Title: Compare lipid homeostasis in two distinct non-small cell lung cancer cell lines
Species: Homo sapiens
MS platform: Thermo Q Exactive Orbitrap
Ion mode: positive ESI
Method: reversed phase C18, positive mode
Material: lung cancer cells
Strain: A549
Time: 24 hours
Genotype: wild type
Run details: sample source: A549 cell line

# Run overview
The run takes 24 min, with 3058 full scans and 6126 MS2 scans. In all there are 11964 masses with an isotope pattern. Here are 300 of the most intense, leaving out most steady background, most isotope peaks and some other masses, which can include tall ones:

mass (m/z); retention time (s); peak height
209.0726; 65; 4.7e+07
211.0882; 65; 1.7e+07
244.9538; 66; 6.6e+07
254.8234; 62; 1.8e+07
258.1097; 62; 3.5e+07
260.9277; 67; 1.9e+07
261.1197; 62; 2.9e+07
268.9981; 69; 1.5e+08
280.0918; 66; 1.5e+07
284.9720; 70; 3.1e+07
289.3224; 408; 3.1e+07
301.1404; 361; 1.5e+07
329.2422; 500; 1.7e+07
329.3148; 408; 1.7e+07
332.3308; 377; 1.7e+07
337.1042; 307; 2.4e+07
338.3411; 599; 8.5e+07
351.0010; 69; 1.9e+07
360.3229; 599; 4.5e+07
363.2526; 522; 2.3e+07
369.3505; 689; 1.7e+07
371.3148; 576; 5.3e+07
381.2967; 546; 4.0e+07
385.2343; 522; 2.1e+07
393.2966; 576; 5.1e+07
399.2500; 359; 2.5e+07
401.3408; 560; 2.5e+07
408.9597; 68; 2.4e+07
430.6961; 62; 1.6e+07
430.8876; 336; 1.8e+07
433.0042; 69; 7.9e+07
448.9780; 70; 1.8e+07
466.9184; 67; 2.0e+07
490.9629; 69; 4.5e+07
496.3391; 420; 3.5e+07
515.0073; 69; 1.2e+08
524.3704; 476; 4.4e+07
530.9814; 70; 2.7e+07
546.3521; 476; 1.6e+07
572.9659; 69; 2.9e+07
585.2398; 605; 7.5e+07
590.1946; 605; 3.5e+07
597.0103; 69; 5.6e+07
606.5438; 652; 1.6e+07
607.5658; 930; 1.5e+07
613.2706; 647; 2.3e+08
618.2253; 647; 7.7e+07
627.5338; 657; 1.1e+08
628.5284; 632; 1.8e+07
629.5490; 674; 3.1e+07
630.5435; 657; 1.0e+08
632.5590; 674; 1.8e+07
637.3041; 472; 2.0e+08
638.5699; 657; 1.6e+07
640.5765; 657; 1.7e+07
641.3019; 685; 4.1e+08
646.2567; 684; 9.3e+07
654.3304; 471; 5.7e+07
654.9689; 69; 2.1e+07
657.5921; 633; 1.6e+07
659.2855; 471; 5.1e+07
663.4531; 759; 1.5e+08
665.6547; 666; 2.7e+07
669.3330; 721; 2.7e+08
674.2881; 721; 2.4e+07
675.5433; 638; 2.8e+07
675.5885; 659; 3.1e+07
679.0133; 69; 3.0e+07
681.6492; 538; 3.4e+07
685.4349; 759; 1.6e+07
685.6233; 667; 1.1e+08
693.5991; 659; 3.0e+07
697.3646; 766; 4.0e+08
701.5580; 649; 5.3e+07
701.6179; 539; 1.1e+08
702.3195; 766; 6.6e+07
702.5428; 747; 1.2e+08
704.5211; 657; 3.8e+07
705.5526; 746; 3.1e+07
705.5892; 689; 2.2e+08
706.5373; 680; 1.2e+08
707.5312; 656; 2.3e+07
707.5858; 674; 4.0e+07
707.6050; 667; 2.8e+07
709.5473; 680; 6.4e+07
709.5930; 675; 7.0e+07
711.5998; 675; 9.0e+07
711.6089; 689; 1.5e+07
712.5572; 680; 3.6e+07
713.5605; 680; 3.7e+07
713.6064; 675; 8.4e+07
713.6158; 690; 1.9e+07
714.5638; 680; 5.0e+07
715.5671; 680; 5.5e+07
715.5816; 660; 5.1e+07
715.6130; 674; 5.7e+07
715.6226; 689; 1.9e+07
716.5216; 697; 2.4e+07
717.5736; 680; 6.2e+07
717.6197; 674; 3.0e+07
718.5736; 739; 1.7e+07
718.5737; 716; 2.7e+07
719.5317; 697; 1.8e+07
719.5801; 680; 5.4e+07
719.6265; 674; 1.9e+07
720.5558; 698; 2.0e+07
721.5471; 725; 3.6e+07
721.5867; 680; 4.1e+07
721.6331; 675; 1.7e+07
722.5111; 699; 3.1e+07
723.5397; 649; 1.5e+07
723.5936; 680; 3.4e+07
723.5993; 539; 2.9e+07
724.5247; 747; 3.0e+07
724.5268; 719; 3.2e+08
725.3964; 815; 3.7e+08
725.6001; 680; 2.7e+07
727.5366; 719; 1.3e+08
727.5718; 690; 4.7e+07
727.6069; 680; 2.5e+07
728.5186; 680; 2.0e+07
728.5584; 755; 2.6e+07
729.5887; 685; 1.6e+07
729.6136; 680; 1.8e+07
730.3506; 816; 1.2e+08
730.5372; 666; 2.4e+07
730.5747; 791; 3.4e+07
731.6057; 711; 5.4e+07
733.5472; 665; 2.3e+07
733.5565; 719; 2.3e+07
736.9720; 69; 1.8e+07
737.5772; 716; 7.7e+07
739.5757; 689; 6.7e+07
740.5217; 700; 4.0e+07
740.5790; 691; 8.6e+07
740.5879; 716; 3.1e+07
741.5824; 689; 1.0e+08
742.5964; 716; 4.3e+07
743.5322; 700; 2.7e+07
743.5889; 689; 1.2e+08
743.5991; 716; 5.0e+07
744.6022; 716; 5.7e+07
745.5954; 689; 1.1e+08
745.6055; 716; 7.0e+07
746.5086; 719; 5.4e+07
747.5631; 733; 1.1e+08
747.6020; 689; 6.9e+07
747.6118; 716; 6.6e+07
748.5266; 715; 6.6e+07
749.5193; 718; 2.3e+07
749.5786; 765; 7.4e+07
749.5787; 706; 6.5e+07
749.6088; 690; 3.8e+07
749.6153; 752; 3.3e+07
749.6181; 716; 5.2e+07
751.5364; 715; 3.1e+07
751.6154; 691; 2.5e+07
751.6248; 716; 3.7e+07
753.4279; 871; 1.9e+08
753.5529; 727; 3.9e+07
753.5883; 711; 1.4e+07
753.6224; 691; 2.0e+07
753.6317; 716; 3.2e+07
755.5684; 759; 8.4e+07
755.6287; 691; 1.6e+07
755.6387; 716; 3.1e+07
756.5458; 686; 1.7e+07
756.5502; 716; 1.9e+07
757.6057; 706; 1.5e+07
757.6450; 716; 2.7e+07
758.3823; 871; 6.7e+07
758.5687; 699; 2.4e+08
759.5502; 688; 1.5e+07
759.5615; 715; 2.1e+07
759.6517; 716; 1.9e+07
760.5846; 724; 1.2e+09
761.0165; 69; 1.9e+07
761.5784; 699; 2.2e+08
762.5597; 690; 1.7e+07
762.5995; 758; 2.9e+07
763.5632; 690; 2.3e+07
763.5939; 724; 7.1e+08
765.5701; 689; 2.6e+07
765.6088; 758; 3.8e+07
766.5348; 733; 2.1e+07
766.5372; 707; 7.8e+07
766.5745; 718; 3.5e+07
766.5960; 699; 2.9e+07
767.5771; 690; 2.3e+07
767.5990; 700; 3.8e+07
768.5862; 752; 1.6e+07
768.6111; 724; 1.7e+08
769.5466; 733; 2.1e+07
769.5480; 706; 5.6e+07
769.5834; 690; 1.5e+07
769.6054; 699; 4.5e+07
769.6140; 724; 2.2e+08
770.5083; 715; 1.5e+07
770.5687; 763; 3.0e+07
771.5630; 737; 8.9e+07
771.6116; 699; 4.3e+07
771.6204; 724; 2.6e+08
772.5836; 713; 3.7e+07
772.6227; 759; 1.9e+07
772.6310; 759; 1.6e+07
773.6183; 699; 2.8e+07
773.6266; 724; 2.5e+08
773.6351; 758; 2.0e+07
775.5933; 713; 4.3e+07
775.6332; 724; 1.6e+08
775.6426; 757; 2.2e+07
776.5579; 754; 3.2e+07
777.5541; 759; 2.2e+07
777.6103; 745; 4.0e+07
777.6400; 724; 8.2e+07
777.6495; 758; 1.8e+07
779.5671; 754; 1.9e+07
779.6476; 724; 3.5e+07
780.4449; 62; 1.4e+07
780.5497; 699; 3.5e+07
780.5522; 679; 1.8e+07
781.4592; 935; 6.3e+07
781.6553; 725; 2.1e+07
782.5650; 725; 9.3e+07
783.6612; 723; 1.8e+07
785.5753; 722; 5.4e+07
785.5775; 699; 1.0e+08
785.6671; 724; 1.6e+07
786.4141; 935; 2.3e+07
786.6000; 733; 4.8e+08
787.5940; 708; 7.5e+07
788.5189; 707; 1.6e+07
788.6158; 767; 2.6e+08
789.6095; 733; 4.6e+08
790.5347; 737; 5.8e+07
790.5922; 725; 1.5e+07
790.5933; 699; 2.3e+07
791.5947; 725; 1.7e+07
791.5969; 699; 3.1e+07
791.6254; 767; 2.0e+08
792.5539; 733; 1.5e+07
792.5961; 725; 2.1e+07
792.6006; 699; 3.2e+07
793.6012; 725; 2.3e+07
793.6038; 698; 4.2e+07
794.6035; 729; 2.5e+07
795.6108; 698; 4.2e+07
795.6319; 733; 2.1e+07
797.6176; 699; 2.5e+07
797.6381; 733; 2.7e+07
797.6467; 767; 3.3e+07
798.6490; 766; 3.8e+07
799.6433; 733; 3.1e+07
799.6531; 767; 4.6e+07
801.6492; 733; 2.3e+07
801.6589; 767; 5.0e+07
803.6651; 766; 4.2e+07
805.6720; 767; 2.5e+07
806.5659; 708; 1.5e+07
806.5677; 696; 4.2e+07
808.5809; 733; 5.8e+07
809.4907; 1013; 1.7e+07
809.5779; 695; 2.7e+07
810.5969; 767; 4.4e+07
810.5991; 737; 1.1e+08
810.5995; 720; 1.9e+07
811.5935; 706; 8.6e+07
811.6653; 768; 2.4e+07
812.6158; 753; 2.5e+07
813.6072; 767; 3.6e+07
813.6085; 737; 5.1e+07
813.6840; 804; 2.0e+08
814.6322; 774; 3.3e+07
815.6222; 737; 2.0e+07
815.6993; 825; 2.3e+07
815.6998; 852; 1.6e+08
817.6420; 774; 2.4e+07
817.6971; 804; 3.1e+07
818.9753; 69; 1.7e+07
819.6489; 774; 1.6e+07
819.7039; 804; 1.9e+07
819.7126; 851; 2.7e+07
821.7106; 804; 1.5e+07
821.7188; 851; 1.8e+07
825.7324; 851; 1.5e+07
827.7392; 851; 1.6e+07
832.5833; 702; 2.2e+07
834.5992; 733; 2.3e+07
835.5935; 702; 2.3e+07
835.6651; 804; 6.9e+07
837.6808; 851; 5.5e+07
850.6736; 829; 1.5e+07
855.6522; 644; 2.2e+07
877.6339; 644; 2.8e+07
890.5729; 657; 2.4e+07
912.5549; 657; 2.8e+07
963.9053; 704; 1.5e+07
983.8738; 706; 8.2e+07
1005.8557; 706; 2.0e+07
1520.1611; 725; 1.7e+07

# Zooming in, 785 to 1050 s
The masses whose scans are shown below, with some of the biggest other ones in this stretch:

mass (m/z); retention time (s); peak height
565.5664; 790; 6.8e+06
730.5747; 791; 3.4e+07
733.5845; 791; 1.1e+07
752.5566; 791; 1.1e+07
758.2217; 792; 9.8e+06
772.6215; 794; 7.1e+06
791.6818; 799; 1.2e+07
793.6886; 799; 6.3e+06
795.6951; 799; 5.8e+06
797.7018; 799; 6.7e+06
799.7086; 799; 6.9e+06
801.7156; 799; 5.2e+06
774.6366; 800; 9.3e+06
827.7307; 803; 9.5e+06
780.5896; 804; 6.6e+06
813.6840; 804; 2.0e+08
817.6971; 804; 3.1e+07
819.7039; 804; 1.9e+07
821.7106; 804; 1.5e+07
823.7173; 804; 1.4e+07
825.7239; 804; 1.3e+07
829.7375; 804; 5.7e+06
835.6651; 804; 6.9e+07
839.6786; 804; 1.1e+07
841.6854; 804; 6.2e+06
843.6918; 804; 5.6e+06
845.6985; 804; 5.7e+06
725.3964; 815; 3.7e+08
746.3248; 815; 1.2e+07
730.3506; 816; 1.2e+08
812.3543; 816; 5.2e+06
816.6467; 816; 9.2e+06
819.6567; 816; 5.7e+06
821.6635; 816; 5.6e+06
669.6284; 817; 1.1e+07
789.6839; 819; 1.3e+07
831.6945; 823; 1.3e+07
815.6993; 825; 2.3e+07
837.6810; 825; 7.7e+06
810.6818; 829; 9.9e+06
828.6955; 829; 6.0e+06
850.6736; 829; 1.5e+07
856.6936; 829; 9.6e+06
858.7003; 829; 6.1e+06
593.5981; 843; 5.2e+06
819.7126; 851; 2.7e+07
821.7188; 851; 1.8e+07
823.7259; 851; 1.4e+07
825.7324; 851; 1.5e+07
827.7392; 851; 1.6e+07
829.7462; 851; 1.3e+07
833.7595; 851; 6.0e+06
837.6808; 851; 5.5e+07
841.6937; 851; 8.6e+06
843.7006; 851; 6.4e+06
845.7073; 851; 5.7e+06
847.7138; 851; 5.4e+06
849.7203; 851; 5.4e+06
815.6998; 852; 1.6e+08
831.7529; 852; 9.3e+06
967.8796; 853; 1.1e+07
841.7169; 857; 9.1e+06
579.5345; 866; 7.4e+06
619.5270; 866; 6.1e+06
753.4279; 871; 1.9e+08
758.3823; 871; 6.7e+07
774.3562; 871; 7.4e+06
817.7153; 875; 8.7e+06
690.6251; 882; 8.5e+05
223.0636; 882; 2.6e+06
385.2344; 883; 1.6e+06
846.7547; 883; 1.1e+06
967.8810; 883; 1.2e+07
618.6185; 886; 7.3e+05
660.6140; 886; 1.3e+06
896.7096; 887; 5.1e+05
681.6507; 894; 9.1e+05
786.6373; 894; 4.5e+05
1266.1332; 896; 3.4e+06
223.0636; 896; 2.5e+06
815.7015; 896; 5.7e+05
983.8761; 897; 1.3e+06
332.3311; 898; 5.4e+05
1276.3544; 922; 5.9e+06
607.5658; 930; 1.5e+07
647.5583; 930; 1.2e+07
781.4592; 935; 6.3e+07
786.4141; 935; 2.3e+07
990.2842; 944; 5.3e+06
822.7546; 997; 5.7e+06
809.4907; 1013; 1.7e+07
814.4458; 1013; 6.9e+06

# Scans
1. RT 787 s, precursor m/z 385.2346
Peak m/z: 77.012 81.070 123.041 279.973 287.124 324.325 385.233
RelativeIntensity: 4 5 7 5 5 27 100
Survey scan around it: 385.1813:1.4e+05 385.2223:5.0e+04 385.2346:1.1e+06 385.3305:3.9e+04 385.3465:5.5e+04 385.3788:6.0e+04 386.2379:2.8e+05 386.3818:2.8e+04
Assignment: Ion formula probably C22H34NaO4+.

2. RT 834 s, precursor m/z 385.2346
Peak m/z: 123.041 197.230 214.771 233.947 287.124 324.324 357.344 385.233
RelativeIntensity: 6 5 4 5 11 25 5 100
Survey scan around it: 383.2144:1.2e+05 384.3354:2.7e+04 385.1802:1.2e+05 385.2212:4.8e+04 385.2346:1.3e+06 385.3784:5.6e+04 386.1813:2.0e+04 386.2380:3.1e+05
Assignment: Ion formula probably C22H34NaO4+.

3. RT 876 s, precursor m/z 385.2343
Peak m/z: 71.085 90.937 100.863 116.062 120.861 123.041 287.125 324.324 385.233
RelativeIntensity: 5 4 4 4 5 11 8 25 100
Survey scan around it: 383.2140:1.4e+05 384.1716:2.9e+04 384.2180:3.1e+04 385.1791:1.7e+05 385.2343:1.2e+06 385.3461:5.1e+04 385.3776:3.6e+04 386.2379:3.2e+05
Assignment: Ion formula probably C22H34NaO4+.

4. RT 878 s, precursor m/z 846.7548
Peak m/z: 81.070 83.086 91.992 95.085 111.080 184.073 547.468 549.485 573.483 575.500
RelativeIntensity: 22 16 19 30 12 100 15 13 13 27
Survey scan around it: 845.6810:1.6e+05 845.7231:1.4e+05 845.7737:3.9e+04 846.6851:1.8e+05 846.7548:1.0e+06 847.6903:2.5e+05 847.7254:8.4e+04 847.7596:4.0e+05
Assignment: Precursor ion composition C53H100NO6+; no structure assigned.
Peak formulas, by exact mass:
- 81.070 = C6H9+
- 83.086 = C6H11+
- 95.085 = C7H11+
- 111.080 = C7H11O+
- 549.485 = C35H65O4+

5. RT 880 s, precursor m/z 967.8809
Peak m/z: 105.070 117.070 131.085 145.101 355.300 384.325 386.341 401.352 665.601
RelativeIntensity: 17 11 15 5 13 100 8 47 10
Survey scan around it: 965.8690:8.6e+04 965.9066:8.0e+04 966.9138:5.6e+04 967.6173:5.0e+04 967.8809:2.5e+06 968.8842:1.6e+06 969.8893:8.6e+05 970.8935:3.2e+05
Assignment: Small ions: 131.085 C10H11+, 117.070 C9H9+, 105.070 C8H9+. No formula scored well. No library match.

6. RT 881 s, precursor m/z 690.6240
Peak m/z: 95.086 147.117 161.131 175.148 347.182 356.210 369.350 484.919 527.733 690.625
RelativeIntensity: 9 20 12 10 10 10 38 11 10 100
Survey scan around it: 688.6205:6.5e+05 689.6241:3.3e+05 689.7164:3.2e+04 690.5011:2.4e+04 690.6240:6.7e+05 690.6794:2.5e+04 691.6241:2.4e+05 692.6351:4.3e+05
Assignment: Small ions: 147.117 C11H15+, 95.086 C7H11+. No formula scored well. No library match.

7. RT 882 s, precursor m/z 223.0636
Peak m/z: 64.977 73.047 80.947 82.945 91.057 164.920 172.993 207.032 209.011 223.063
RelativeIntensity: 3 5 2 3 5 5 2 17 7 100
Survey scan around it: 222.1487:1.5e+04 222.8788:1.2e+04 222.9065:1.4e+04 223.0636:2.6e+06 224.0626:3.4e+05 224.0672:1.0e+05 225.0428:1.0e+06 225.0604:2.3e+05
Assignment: Reads as siloxane background ion. Confidence 0.95.

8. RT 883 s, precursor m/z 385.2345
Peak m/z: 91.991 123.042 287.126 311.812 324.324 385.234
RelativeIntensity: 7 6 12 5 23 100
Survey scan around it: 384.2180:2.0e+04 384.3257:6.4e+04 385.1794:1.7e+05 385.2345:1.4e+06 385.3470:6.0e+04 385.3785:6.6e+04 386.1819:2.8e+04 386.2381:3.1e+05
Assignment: Ion formula probably C22H34NaO4+. This scan alone may not settle the call.

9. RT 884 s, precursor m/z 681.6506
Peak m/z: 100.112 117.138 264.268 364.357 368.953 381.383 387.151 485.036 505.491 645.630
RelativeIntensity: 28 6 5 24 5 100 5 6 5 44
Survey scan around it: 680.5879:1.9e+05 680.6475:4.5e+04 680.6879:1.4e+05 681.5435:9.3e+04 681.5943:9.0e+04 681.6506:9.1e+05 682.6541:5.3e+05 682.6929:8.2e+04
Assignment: Likely formula C42H84N2O4 ([M+H]+, ion C42H85N2O4+). Confidence 0.98. Class: Fatty Acyls.
Peak formulas, by exact mass:
- 100.112 = C6H14N+
- 117.138 = C6H17N2+
- 264.268 = C18H34N+
- 364.357 = C24H46NO+
- 381.383 = C24H49N2O+
- 645.630 = C42H81N2O2+

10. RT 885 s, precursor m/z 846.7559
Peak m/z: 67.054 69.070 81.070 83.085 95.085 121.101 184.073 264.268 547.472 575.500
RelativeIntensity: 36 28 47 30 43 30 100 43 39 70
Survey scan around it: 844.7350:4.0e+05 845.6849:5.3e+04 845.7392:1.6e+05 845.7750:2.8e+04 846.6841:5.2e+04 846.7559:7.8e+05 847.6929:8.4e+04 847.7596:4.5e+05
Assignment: The ion is best explained as C53H100NO6+.
Peak formulas, by exact mass:
- 67.054 = C5H7+
- 69.070 = C5H9+
- 81.070 = C6H9+
- 83.085 = C6H11+
- 95.085 = C7H11+
- 121.101 = C9H13+
- 264.268 = C18H34N+
- 547.472 = C35H63O4+

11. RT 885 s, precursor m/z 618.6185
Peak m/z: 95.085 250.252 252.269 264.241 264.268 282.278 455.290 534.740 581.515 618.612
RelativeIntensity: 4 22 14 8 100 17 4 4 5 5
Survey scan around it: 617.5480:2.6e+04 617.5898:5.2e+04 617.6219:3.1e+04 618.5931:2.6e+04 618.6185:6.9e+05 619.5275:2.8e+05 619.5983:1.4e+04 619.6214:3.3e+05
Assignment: [M+H-H2O]+ of Cer 18:1;O2/23:0, C41H81NO3 (rule-based lipid annotation).
Peak formulas, by exact mass:
- 95.085 = C7H11+
- 250.252 = C17H32N+
- 252.269 = C17H34N+
- 264.268 = C18H34N+
- 282.278 = C18H36NO+
- 618.612 = precursor

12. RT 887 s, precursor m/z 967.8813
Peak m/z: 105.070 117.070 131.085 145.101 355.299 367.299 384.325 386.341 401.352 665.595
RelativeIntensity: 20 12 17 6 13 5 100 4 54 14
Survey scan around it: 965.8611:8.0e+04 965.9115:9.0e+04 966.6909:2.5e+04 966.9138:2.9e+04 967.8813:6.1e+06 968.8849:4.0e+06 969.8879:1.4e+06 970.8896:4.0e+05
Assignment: Small ions: 145.101 C11H13+, 131.085 C10H11+, 117.070 C9H9+, 105.070 C8H9+. No formula scored well. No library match.

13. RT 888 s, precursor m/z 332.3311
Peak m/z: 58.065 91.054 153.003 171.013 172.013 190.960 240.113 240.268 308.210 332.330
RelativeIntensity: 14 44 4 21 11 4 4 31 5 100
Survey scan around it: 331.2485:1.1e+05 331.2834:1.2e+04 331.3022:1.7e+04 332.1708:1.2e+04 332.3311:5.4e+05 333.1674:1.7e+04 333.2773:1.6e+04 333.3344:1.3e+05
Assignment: [M]+ of C23H42N: Benzyl-dimethyl-tetradecylammonium, CCCCCCCCCCCCCC[N+](C)(C)Cc1ccccc1, or an isomer much like it. Confidence 0.98. Class: Benzene and substituted derivatives.
Peak formulas, by exact mass:
- 58.065 = C3H8N+
- 91.054 = C7H7+
- 240.268 = C16H34N+
- 332.330 = precursor
Possible structures for C23H42N [M]+ (probability):
- 0.48 Benzyl-dimethyl-tetradecylammonium, CCCCCCCCCCCCCC[N+](C)(C)Cc1ccccc1
- 0.52 something else

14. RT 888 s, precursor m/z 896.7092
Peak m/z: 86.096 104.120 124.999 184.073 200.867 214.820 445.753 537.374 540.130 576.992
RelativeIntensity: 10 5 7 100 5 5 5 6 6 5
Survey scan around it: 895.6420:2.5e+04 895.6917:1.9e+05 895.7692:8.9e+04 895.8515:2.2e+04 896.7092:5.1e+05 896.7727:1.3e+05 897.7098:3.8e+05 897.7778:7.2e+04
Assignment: Level 3: PC 44:3 | C52H98NO8P | [M+H]+.
Peak formulas, by exact mass:
- 86.096 = C5H12N+
- 124.999 = C2H6O4P+
- 184.073 = C5H15NO4P+

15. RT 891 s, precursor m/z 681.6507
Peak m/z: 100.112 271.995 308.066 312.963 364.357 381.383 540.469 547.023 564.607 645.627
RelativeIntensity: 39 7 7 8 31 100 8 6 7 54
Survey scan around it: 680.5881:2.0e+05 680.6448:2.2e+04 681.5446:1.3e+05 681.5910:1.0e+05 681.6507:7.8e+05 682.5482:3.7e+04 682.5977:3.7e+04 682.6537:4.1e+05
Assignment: Likely formula C42H84N2O4 ([M+H]+, ion C42H85N2O4+). Confidence 0.96. Class: Fatty Acyls.
Peak formulas, by exact mass:
- 100.112 = C6H14N+
- 364.357 = C24H46NO+
- 381.383 = C24H49N2O+
- 564.607 = C38H78NO+
- 645.627 = C42H81N2O2+

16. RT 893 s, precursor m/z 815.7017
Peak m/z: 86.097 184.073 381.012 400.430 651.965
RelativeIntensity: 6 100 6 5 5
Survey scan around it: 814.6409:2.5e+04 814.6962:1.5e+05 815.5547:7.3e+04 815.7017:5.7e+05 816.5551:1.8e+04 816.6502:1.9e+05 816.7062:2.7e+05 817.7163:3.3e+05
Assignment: Fragments are those of a sphingomyelin. Mass fits SM 42:1;O2, C47H95N2O6P, as [M+H]+.
Peak formulas, by exact mass:
- 86.097 = C5H12N+
- 184.073 = C5H15NO4P+

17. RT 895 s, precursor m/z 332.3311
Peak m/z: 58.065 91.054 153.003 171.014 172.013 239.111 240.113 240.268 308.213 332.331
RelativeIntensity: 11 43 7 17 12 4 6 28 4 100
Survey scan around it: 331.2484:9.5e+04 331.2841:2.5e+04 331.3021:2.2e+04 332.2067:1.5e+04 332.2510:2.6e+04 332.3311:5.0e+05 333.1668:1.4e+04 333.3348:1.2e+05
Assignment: [M]+ of C23H42N: Benzyl-dimethyl-tetradecylammonium, CCCCCCCCCCCCCC[N+](C)(C)Cc1ccccc1, or an isomer much like it. Confidence 0.98. Class: Benzene and substituted derivatives.
Peak formulas, by exact mass:
- 58.065 = C3H8N+
- 91.054 = C7H7+
- 240.268 = C16H34N+
- 332.331 = precursor
Possible structures for C23H42N [M]+ (probability):
- 0.48 Benzyl-dimethyl-tetradecylammonium, CCCCCCCCCCCCCC[N+](C)(C)Cc1ccccc1
- 0.52 something else

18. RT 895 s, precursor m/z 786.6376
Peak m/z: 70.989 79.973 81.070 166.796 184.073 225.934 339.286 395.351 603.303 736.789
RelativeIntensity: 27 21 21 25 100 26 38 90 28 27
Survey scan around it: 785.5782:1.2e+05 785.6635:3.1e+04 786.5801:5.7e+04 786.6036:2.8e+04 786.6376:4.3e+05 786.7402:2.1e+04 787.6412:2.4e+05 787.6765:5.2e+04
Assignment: Ion formula C45H89NO7P+; adduct and structure open. Confidence 0.98. Class: Glycerophospholipids. This scan alone may not settle the call.
Peak formulas, by exact mass:
- 81.070 = C6H9+
- 184.073 = C5H15NO4P+
- 395.351 = C25H47O3+

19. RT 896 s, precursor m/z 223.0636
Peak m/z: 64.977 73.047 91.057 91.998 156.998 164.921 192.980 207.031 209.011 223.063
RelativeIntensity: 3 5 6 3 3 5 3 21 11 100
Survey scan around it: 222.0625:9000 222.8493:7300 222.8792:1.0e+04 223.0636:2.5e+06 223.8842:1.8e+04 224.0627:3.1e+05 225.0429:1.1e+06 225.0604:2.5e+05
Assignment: Reads as siloxane background ion. Confidence 0.95.

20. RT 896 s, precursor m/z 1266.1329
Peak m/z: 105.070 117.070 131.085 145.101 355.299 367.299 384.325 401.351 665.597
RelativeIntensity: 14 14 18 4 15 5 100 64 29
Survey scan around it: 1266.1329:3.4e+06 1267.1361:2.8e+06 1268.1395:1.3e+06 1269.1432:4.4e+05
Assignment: Small ions: 131.085 C10H11+, 117.070 C9H9+, 105.070 C8H9+. No formula scored well. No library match.

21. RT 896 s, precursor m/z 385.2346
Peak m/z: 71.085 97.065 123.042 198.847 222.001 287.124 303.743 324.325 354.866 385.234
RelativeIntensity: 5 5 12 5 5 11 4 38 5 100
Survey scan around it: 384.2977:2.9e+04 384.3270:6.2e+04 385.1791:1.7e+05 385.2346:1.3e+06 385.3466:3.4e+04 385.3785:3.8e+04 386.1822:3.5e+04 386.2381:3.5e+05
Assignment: Ion formula C22H34NaO4+; adduct and structure open.

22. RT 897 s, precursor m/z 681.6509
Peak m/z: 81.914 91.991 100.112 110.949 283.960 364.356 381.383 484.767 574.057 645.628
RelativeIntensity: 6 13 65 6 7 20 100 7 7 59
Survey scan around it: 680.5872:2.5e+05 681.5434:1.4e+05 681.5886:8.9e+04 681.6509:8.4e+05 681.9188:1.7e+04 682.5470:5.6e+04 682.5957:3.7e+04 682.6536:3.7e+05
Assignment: Likely formula C42H84N2O4 ([M+H]+, ion C42H85N2O4+). Confidence 0.97. Class: Fatty Acyls.
Peak formulas, by exact mass:
- 100.112 = C6H14N+
- 364.356 = C24H46NO+
- 381.383 = C24H49N2O+
- 645.628 = C42H81N2O2+

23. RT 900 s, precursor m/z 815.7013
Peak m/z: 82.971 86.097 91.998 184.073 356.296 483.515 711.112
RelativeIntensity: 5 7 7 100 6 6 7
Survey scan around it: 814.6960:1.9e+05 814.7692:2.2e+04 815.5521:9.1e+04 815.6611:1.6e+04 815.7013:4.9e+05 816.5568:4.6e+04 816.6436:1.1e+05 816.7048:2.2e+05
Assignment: Level 3: SM 42:1;O2 | C47H95N2O6P | [M+H]+.
Peak formulas, by exact mass:
- 86.097 = C5H12N+
- 184.073 = C5H15NO4P+

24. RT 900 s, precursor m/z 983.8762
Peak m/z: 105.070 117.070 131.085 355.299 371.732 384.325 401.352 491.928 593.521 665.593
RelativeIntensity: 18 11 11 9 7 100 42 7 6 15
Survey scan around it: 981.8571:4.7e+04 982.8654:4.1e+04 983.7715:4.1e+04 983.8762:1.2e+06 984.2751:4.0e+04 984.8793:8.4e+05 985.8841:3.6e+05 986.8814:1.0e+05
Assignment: Small ions: 131.085 C10H11+, 117.070 C9H9+, 105.070 C8H9+. No formula scored well. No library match.

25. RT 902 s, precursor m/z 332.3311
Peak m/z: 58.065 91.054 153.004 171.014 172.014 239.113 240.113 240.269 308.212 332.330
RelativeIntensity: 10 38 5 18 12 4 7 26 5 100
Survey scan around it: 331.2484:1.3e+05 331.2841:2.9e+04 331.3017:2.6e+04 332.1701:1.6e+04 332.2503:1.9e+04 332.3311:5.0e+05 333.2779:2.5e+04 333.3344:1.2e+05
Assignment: [M]+ of C23H42N: Benzyl-dimethyl-tetradecylammonium, CCCCCCCCCCCCCC[N+](C)(C)Cc1ccccc1, or an isomer much like it. Confidence 0.98. Class: Benzene and substituted derivatives.
Peak formulas, by exact mass:
- 58.065 = C3H8N+
- 91.054 = C7H7+
- 240.269 = C16H34N+
- 332.330 = precursor
Possible structures for C23H42N [M]+ (probability):
- 0.48 Benzyl-dimethyl-tetradecylammonium, CCCCCCCCCCCCCC[N+](C)(C)Cc1ccccc1
- 0.52 something else

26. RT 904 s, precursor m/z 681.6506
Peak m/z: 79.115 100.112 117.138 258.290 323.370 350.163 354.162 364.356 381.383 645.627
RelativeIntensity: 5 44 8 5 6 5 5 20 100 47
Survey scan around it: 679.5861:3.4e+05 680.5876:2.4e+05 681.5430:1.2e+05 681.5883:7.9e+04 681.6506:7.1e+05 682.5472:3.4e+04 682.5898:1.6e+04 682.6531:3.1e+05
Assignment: Likely formula C42H84N2O4 ([M+H]+, ion C42H85N2O4+). Confidence 0.97. Class: Fatty Acyls.
Peak formulas, by exact mass:
- 100.112 = C6H14N+
- 117.138 = C6H17N2+
- 364.356 = C24H46NO+
- 381.383 = C24H49N2O+
- 645.627 = C42H81N2O2+

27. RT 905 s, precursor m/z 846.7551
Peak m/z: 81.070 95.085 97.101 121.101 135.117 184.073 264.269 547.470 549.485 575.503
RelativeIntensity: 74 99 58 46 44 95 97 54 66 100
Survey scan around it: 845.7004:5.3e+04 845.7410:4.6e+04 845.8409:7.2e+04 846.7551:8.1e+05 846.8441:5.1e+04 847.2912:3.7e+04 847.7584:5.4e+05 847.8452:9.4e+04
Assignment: Precursor ion composition C53H100NO6+; no structure assigned.
Peak formulas, by exact mass:
- 81.070 = C6H9+
- 95.085 = C7H11+
- 97.101 = C7H13+
- 121.101 = C9H13+
- 135.117 = C10H15+
- 264.269 = C18H34N+
- 547.470 = C35H63O4+
- 549.485 = C35H65O4+
- 575.503 = C37H67O4+

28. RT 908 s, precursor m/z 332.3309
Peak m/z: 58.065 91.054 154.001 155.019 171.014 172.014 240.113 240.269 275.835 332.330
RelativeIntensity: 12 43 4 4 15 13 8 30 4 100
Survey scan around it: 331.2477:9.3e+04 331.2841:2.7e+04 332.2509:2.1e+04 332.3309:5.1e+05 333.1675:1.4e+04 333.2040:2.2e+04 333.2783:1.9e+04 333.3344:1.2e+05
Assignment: [M]+ of C23H42N: Benzyl-dimethyl-tetradecylammonium, CCCCCCCCCCCCCC[N+](C)(C)Cc1ccccc1, or an isomer much like it. Confidence 0.96. Class: Benzene and substituted derivatives.
Peak formulas, by exact mass:
- 58.065 = C3H8N+
- 91.054 = C7H7+
- 240.269 = C16H34N+
- 332.330 = precursor
Possible structures for C23H42N [M]+ (probability):
- 0.47 Benzyl-dimethyl-tetradecylammonium, CCCCCCCCCCCCCC[N+](C)(C)Cc1ccccc1
- 0.53 something else

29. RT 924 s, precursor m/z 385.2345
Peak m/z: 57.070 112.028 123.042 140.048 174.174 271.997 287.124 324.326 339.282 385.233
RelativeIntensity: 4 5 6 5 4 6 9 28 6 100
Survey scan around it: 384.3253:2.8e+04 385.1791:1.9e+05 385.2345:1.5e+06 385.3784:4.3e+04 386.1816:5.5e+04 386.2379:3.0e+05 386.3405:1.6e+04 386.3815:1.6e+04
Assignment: Ion formula probably C22H34NaO4+.

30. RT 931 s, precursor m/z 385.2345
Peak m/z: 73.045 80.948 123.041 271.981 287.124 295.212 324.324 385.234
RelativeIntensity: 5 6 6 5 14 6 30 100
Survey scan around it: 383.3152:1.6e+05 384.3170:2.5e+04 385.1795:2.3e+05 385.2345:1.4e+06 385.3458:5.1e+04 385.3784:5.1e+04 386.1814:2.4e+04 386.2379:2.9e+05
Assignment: Ion formula probably C22H34NaO4+.

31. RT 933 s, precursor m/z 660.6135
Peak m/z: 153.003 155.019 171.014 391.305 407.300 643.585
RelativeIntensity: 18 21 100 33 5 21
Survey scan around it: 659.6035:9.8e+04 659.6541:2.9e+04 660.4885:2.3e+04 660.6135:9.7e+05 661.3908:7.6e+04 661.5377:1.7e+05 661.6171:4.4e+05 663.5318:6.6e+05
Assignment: Ion formula probably C39H82NO6+. Another ion of the same compound would help confirm this. Some main peaks are unassigned, so the spectrum may be mixed.

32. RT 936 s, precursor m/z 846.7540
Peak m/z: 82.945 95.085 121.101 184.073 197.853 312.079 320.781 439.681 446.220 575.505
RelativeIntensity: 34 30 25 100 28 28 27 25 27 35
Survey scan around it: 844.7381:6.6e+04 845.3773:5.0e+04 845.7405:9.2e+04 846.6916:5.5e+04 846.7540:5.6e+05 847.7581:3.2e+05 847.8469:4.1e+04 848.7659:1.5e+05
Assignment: Small ions: 121.101 C9H13+, 95.085 C7H11+. No formula scored well. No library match.

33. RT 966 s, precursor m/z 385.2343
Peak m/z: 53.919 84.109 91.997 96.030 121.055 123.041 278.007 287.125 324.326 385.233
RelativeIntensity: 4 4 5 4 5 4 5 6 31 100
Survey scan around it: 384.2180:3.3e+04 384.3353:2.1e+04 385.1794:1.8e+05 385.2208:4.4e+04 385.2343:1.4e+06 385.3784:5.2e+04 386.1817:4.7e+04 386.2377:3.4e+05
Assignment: Ion formula probably C22H34NaO4+. This scan alone may not settle the call.

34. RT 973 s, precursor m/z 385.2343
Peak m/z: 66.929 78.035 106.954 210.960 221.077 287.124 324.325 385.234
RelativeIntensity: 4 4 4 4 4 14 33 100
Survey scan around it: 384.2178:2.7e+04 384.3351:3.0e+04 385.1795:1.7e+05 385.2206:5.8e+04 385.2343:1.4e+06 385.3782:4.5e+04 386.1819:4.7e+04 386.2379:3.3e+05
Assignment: Likely formula C22H34O4 ([M+Na]+, ion C22H34NaO4+).

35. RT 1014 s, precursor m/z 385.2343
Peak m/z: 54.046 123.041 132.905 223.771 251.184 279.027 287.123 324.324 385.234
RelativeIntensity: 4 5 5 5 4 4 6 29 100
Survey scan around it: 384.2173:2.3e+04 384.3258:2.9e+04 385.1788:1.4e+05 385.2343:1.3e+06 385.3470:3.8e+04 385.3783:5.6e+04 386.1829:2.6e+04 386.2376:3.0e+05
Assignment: Ion formula probably C22H34NaO4+. This scan alone may not settle the call.

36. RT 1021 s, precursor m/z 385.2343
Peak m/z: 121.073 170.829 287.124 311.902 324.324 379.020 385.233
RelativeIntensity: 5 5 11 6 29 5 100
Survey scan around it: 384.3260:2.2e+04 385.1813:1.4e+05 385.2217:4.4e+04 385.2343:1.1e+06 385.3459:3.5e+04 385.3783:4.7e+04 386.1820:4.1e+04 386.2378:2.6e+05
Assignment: Ion formula probably C22H34NaO4+.

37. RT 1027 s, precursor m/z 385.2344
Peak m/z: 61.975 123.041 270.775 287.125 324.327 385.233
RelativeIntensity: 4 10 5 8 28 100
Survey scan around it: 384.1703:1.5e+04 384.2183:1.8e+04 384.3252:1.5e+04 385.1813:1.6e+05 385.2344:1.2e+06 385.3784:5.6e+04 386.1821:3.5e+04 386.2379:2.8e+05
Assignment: Ion formula probably C22H34NaO4+.

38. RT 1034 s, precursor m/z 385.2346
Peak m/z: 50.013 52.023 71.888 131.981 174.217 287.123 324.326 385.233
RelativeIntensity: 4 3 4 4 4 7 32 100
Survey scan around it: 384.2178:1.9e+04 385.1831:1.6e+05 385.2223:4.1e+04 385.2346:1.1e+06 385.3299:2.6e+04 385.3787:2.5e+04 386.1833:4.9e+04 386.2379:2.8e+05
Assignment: Ion formula probably C22H34NaO4+. This scan alone may not settle the call.

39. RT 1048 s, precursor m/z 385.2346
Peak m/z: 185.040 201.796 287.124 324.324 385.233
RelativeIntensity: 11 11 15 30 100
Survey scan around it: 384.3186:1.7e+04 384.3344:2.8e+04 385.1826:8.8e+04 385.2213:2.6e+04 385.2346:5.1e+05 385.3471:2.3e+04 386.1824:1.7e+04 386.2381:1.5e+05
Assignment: Ion formula probably C22H34NaO4+.

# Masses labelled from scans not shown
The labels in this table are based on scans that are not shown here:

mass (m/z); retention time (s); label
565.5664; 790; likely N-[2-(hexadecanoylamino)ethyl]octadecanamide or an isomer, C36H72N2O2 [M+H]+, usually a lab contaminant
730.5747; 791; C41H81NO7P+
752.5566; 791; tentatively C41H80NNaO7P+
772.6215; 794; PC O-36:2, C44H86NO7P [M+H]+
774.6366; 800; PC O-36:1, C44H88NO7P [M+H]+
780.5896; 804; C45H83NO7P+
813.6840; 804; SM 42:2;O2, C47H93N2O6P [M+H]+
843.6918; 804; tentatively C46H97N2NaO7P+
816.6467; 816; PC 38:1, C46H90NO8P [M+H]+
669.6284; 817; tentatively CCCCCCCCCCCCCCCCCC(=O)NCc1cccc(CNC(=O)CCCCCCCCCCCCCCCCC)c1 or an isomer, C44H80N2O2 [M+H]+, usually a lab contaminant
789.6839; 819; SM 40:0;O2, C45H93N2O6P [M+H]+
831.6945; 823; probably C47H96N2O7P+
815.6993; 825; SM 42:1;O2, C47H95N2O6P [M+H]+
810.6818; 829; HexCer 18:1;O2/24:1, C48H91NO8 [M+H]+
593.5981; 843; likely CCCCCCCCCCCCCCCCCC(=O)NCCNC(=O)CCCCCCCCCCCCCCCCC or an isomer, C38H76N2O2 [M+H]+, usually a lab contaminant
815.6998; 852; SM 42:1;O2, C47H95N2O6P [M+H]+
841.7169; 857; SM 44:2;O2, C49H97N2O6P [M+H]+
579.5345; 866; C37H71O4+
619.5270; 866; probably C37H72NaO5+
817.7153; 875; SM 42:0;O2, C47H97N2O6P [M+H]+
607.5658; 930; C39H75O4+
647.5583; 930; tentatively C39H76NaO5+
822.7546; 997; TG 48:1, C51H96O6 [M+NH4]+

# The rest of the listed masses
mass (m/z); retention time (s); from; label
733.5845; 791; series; likely a PEG-type polymer or detergent, in a series 44.026 Da apart in neutral mass
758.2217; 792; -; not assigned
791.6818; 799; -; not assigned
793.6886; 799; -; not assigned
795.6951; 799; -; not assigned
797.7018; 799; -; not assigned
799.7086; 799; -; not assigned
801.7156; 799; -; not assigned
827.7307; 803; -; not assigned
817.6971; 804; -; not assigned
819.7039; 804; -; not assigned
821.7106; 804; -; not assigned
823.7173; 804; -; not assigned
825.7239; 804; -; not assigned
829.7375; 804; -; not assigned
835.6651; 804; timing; probably [M+Na]+ of the molecule that gives 813.6840 (SM 42:2;O2)
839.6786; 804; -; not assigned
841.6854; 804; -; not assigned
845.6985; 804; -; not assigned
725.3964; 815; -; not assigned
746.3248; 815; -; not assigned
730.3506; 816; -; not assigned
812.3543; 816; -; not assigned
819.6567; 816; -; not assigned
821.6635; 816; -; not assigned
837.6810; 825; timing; probably [M+Na]+ of the molecule that gives 815.6993 (SM 42:1;O2)
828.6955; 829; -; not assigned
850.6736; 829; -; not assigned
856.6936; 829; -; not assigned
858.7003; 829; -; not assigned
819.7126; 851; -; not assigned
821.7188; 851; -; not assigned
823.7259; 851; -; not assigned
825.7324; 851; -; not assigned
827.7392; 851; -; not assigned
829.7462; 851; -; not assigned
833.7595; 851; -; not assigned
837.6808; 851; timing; probably [M+Na]+ of the molecule that gives 815.6998 (SM 42:1;O2)
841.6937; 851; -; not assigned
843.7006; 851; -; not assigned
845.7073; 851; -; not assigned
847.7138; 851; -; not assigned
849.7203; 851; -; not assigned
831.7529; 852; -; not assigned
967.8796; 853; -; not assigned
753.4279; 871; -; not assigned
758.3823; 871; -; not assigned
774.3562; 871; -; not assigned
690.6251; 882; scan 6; not assigned
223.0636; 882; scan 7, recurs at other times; probably a siloxane background ion (perhaps background, or a peak's tail)
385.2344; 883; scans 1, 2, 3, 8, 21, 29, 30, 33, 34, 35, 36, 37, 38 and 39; probably C22H34O4 [M+Na]+
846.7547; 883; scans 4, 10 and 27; C53H100NO6+
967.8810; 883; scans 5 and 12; not assigned
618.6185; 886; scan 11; Cer 18:1;O2/23:0, C41H81NO3 [M+H-H2O]+
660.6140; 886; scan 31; tentatively C39H82NO6+ (the spectrum may be mixed)
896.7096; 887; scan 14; PC 44:3, C52H98NO8P [M+H]+
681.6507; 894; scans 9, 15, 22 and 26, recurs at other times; probably C42H84N2O4 [M+H]+ (perhaps background, or a peak's tail)
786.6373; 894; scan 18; probably C45H89NO7P+
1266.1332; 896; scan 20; not assigned
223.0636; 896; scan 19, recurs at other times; probably a siloxane background ion (perhaps background, or a peak's tail)
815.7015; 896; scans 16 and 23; SM 42:1;O2, C47H95N2O6P [M+H]+
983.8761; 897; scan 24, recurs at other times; not assigned (perhaps background, or a peak's tail)
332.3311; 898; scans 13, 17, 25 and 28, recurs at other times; Benzyl-dimethyl-tetradecylammonium or an isomer, C23H42N [M]+, usually a lab contaminant (perhaps background, or a peak's tail)
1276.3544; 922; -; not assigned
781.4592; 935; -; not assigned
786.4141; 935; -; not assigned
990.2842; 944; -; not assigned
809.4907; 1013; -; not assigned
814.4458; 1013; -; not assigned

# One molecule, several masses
- At 804 s, 2 masses probably come from one molecule, SM 42:2;O2 (C47H93N2O6P): 813.6840 [M+H]+ and 835.6651 [M+Na]+.
- At 825 s, 2 masses probably come from one molecule, SM 42:1;O2 (C47H95N2O6P): 815.6993 [M+H]+ and 837.6810 [M+Na]+.
- At 852 s, 2 masses probably come from one molecule, SM 42:1;O2 (C47H95N2O6P): 815.6998 [M+H]+ and 837.6808 [M+Na]+.